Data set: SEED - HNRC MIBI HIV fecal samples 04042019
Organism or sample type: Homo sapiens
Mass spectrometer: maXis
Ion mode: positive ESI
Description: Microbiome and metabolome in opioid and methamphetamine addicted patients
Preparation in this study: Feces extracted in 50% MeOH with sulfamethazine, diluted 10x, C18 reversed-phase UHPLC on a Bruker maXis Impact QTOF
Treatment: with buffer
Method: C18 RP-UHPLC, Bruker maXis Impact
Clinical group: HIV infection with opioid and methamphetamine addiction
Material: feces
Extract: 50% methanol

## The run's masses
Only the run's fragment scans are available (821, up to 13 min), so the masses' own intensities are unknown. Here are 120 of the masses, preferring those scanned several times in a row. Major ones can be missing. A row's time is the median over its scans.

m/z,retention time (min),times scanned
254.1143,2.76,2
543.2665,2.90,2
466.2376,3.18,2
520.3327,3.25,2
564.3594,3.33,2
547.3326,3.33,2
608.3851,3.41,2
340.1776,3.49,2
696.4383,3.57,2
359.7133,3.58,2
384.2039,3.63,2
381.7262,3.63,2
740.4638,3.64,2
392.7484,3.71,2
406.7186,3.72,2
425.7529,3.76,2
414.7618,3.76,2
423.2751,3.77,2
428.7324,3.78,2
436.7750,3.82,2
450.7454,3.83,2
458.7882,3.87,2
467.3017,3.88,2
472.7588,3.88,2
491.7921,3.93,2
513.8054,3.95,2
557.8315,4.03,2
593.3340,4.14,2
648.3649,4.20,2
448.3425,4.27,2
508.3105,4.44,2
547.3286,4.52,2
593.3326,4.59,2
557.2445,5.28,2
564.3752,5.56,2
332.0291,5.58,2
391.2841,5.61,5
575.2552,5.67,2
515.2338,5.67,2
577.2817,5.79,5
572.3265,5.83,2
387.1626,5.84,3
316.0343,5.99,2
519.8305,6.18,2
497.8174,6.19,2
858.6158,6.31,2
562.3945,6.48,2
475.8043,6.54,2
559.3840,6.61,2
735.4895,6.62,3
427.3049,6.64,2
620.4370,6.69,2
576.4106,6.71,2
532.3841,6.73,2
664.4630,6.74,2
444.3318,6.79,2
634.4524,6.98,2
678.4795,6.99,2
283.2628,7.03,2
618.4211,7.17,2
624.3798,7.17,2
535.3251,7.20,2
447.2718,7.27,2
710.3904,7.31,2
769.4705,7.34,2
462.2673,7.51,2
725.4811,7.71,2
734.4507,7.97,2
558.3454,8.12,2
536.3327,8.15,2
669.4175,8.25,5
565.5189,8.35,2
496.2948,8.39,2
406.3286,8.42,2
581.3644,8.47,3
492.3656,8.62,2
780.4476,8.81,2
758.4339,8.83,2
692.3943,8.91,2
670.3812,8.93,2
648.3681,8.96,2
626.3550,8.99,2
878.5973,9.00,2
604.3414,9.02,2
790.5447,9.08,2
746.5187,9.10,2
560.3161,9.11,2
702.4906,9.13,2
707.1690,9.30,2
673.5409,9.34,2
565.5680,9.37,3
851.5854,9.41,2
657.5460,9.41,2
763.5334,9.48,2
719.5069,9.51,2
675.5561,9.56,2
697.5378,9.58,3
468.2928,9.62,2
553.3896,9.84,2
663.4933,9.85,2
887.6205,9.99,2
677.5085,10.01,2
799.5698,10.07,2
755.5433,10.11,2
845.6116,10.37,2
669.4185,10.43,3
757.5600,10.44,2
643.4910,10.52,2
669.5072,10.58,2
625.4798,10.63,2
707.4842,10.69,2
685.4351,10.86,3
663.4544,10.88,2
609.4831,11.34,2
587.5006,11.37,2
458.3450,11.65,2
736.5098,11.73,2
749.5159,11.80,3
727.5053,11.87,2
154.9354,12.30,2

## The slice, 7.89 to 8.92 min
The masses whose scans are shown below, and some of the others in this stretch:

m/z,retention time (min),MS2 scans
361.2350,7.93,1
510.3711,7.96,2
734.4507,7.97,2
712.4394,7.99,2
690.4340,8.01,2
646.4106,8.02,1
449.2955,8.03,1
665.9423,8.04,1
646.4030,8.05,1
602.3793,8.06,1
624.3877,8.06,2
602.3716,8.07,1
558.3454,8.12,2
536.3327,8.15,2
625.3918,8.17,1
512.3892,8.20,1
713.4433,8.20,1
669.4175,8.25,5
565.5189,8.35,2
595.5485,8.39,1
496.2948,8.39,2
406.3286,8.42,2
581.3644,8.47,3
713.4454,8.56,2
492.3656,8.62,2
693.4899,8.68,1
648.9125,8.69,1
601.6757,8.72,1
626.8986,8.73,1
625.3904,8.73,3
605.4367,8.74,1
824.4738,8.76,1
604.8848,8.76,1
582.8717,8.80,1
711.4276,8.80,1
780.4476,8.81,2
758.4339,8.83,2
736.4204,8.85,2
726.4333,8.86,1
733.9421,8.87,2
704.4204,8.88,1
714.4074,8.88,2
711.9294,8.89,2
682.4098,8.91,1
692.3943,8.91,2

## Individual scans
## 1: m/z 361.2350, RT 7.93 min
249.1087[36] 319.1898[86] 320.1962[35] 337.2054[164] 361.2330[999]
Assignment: Best ion formula, uncertain: C20H34NaO4+.

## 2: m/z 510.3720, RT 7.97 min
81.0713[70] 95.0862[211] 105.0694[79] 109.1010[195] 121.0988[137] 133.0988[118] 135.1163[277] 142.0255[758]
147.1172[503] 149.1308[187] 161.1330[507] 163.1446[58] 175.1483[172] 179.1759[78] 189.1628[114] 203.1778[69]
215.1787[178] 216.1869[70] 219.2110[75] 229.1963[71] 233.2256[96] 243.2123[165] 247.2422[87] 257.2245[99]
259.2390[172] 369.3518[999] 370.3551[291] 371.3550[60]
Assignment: Likely formula C29H52NO4P ([M+H]+, ion C29H53NO4P+). (p = 0.74). Likely class: Steroids and steroid derivatives.
Fragment ions:
95.0862 = C7H11+
105.0694 = C8H9+
109.1010 = C8H13+
135.1163 = C10H15+
142.0255 = C2H9NO4P+
147.1172 = C11H15+
175.1483 = C13H19+
189.1628 = C14H21+
203.1778 = C15H23+
215.1787 = C16H23+
233.2256 = C17H29+
247.2422 = C18H31+
257.2245 = C19H29+
369.3518 = C27H45+
Structure candidates for C29H52NO4P [M+H]+, most likely first:
0.22 CC(C)CCCC(C)C1CCC2C3CC=C4CC(OP(=O)(O)OCCN)CCC4(C)C3CCC12C
0.04 CC(C)CCCC(C)C1CCC2C3CC=C4CC(NCCOP(=O)(O)O)CCC4(C)C3CCC12C (in silico)
0.74 something else

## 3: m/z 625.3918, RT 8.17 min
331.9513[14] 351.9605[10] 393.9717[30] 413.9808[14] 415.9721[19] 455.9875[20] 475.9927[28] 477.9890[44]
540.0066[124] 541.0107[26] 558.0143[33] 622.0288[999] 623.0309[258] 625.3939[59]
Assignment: Best ion formula, uncertain: C32H58NaO10+. This ion alone may not settle the call. Some main peaks are unassigned, so the spectrum may be mixed.

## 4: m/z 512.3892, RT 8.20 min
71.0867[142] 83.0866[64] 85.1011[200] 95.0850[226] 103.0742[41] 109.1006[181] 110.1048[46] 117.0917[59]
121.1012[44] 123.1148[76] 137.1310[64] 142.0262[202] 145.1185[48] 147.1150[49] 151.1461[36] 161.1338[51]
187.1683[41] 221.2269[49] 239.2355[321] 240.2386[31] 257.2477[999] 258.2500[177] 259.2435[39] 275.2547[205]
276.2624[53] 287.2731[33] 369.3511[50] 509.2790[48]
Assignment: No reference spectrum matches. No formula scored well. By mass alone: 109.1006 C8H13+, 95.0850 C7H11+, 85.1011 C6H13+.

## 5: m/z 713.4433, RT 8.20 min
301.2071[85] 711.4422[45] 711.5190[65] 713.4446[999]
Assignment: Composition C36H66NaO12+; not identified further. This ion alone may not settle the call.

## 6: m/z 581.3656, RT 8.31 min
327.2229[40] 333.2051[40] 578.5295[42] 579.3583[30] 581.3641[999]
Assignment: Composition C30H54NaO9+; not identified further. This ion alone may not settle the call.

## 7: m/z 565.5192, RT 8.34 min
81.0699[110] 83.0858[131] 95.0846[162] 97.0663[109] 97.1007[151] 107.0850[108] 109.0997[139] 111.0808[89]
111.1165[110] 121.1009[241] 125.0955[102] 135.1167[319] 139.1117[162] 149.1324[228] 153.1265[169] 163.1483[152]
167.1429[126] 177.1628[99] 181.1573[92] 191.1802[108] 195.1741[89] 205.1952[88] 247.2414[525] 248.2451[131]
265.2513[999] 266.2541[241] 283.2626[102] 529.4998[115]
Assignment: Composition C36H69O4+; not identified further. (p = 1.00). Likely class: Fatty Acyls.
Fragment ions:
81.0699 = C6H9+
83.0858 = C6H11+
95.0846 = C7H11+
97.1007 = C7H13+
107.0850 = C8H11+
111.0808 = C7H11O+
111.1165 = C8H15+
121.1009 = C9H13+
125.0955 = C8H13O+
135.1167 = C10H15+
139.1117 = C9H15O+
149.1324 = C11H17+
153.1265 = C10H17O+
163.1483 = C12H19+
167.1429 = C11H19O+
177.1628 = C13H21+
181.1573 = C12H21O+
195.1741 = C13H23O+
205.1952 = C15H25+
247.2414 = C18H31+
265.2513 = C18H33O+
283.2626 = C18H35O2+

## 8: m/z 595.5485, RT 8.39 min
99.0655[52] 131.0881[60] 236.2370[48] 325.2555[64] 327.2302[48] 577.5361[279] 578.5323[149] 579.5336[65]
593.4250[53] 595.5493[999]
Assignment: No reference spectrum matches. No formula scored well. Neutral losses: H2O to 577.5361. By mass alone: 99.0655 C3H7N4+.

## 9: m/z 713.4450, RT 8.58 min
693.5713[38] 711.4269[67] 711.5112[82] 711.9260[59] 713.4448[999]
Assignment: Best ion formula, uncertain: C36H66NaO12+. This ion alone may not settle the call.

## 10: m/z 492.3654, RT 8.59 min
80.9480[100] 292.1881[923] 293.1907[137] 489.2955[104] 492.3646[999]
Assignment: Likely formula C27H51NO5 ([M+Na]+, ion C27H51NNaO5+). This ion alone may not settle the call. (p = 0.88).
Fragment ions:
292.1881 = C15H27NNaO3+
492.3646 = precursor

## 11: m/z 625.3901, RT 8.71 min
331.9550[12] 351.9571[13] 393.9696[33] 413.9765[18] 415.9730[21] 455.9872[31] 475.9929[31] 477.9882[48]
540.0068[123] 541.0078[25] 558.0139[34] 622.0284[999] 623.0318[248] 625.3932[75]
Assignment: Best ion formula, uncertain: C32H58NaO10+. This ion alone may not settle the call. Some main peaks are unassigned, so the spectrum may be mixed.

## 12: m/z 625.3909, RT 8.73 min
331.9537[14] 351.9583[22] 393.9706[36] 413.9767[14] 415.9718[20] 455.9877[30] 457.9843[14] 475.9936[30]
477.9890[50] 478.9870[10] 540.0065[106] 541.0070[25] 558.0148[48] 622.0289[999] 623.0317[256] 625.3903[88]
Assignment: Best ion formula, uncertain: C32H58NaO10+. This ion alone may not settle the call. Some main peaks are unassigned, so the spectrum may be mixed.

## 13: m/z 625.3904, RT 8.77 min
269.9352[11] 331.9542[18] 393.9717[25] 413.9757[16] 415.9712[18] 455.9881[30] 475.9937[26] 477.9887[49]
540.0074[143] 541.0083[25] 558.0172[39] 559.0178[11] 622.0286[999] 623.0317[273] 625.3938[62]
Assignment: Best ion formula, uncertain: C32H58NaO10+. This ion alone may not settle the call. Some main peaks are unassigned, so the spectrum may be mixed.

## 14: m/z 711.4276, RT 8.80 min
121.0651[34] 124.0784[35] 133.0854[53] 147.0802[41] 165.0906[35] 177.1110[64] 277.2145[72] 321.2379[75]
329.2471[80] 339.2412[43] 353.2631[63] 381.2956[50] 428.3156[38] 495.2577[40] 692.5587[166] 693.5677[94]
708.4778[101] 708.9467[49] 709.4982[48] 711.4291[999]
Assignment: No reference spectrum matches. No formula scored well. By mass alone: 133.0854 C6H13O3+, 121.0651 C8H9O+. Possible markers: 133.0854 (polyethylene glycol unit).

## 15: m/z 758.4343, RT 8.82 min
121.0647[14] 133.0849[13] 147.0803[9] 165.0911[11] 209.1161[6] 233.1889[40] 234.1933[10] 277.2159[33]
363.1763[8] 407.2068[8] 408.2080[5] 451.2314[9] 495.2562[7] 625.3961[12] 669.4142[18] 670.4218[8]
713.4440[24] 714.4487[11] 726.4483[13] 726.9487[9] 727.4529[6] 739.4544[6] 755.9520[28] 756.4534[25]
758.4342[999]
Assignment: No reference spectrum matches. No formula scored well. By mass alone: 165.0911 C10H13O2+, 121.0647 C8H9O+.

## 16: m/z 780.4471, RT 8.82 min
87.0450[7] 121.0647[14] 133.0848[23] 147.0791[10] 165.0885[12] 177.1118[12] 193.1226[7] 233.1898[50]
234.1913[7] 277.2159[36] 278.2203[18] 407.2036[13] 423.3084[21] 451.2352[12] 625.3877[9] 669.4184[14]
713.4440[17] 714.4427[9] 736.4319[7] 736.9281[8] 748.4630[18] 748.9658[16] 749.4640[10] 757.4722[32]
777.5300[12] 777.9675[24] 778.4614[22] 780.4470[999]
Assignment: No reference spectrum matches. No formula scored well. By mass alone: 121.0647 C8H9O+.

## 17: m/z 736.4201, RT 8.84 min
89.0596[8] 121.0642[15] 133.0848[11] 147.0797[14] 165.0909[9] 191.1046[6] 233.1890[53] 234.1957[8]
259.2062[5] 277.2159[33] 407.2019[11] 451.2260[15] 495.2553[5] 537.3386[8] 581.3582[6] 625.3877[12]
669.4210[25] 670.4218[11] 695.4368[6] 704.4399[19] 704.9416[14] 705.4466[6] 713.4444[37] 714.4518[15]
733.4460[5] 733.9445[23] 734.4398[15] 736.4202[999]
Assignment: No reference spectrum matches. No formula scored well. By mass alone: 165.0909 C10H13O2+, 121.0642 C8H9O+, 89.0596 C4H9O2+.

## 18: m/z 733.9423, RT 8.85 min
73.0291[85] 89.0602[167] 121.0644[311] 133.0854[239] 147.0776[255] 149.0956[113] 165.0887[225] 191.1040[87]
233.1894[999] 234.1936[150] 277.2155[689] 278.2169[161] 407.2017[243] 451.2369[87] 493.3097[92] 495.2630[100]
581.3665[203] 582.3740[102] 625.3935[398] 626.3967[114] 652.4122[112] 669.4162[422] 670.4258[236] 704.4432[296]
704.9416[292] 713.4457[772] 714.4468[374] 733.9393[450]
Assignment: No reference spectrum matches. No formula scored well. By mass alone: 149.0956 C10H13O+, 133.0854 C6H13O3+, 121.0644 C8H9O+. Possible markers: 133.0854 (polyethylene glycol unit).

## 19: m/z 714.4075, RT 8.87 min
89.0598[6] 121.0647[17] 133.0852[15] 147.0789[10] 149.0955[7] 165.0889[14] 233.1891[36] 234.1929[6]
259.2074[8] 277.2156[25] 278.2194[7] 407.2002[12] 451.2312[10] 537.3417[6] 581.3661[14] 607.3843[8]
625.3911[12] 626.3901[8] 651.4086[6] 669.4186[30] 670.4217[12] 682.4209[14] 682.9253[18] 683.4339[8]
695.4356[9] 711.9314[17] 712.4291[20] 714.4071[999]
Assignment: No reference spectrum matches. No formula scored well. By mass alone: 149.0955 C10H13O+, 121.0647 C8H9O+, 89.0598 C4H9O2+. Possible markers: 89.0598 (polyethylene glycol unit).

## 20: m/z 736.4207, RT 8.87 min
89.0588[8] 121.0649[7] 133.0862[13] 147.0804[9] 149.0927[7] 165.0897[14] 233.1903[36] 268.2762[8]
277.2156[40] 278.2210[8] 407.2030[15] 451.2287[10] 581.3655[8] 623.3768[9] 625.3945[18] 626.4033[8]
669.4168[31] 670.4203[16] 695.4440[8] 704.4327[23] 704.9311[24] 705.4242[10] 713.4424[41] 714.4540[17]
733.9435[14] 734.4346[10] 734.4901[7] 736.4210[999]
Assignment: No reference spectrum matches. No formula scored well. By mass alone: 133.0862 C6H13O3+, 121.0649 C8H9O+, 89.0588 C4H9O2+. Possible markers: 133.0862 (polyethylene glycol unit), 89.0588 (polyethylene glycol unit).

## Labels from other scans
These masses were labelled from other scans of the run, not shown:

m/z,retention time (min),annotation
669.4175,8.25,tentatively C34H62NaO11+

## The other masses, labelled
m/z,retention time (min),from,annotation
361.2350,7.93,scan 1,tentatively C20H34NaO4+
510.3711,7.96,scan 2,probably C29H52NO4P [M+H]+
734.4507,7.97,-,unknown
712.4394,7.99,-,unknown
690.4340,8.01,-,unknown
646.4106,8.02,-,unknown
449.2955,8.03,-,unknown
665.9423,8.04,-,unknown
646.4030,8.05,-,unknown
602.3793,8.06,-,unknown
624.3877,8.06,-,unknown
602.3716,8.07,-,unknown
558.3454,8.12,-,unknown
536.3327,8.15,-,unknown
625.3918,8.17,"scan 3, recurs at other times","tentatively C32H58NaO10+ (the spectrum may be mixed) (perhaps background, or a peak's tail)"
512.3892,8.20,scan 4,unknown
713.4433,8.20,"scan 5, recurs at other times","probably C36H66NaO12+ (perhaps background, or a peak's tail)"
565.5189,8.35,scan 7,C36H69O4+
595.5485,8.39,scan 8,unknown
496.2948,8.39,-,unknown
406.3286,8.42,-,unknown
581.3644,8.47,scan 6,probably C30H54NaO9+
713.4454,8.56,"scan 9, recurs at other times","tentatively C36H66NaO12+ (perhaps background, or a peak's tail)"
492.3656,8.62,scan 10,probably C27H51NO5 [M+Na]+
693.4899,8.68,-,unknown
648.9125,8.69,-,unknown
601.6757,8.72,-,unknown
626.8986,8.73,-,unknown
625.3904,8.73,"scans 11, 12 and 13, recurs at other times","tentatively C32H58NaO10+ (the spectrum may be mixed) (perhaps background, or a peak's tail)"
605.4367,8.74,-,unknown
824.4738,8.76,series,"probably an ethoxylated polymer, one of a series 44.026 Da apart in neutral mass"
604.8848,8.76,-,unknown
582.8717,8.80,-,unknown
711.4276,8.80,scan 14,unknown
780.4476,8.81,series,"probably an ethoxylated polymer, one of a series 44.026 Da apart in neutral mass"
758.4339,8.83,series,"probably an ethoxylated polymer, one of a series 44.026 Da apart in neutral mass"
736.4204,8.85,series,"probably an ethoxylated polymer, one of a series 44.026 Da apart in neutral mass"
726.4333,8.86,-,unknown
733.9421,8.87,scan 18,unknown
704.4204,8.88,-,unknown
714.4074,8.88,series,"probably an ethoxylated polymer, one of a series 44.026 Da apart in neutral mass"
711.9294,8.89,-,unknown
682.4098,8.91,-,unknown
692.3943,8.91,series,"probably an ethoxylated polymer, one of a series 44.026 Da apart in neutral mass"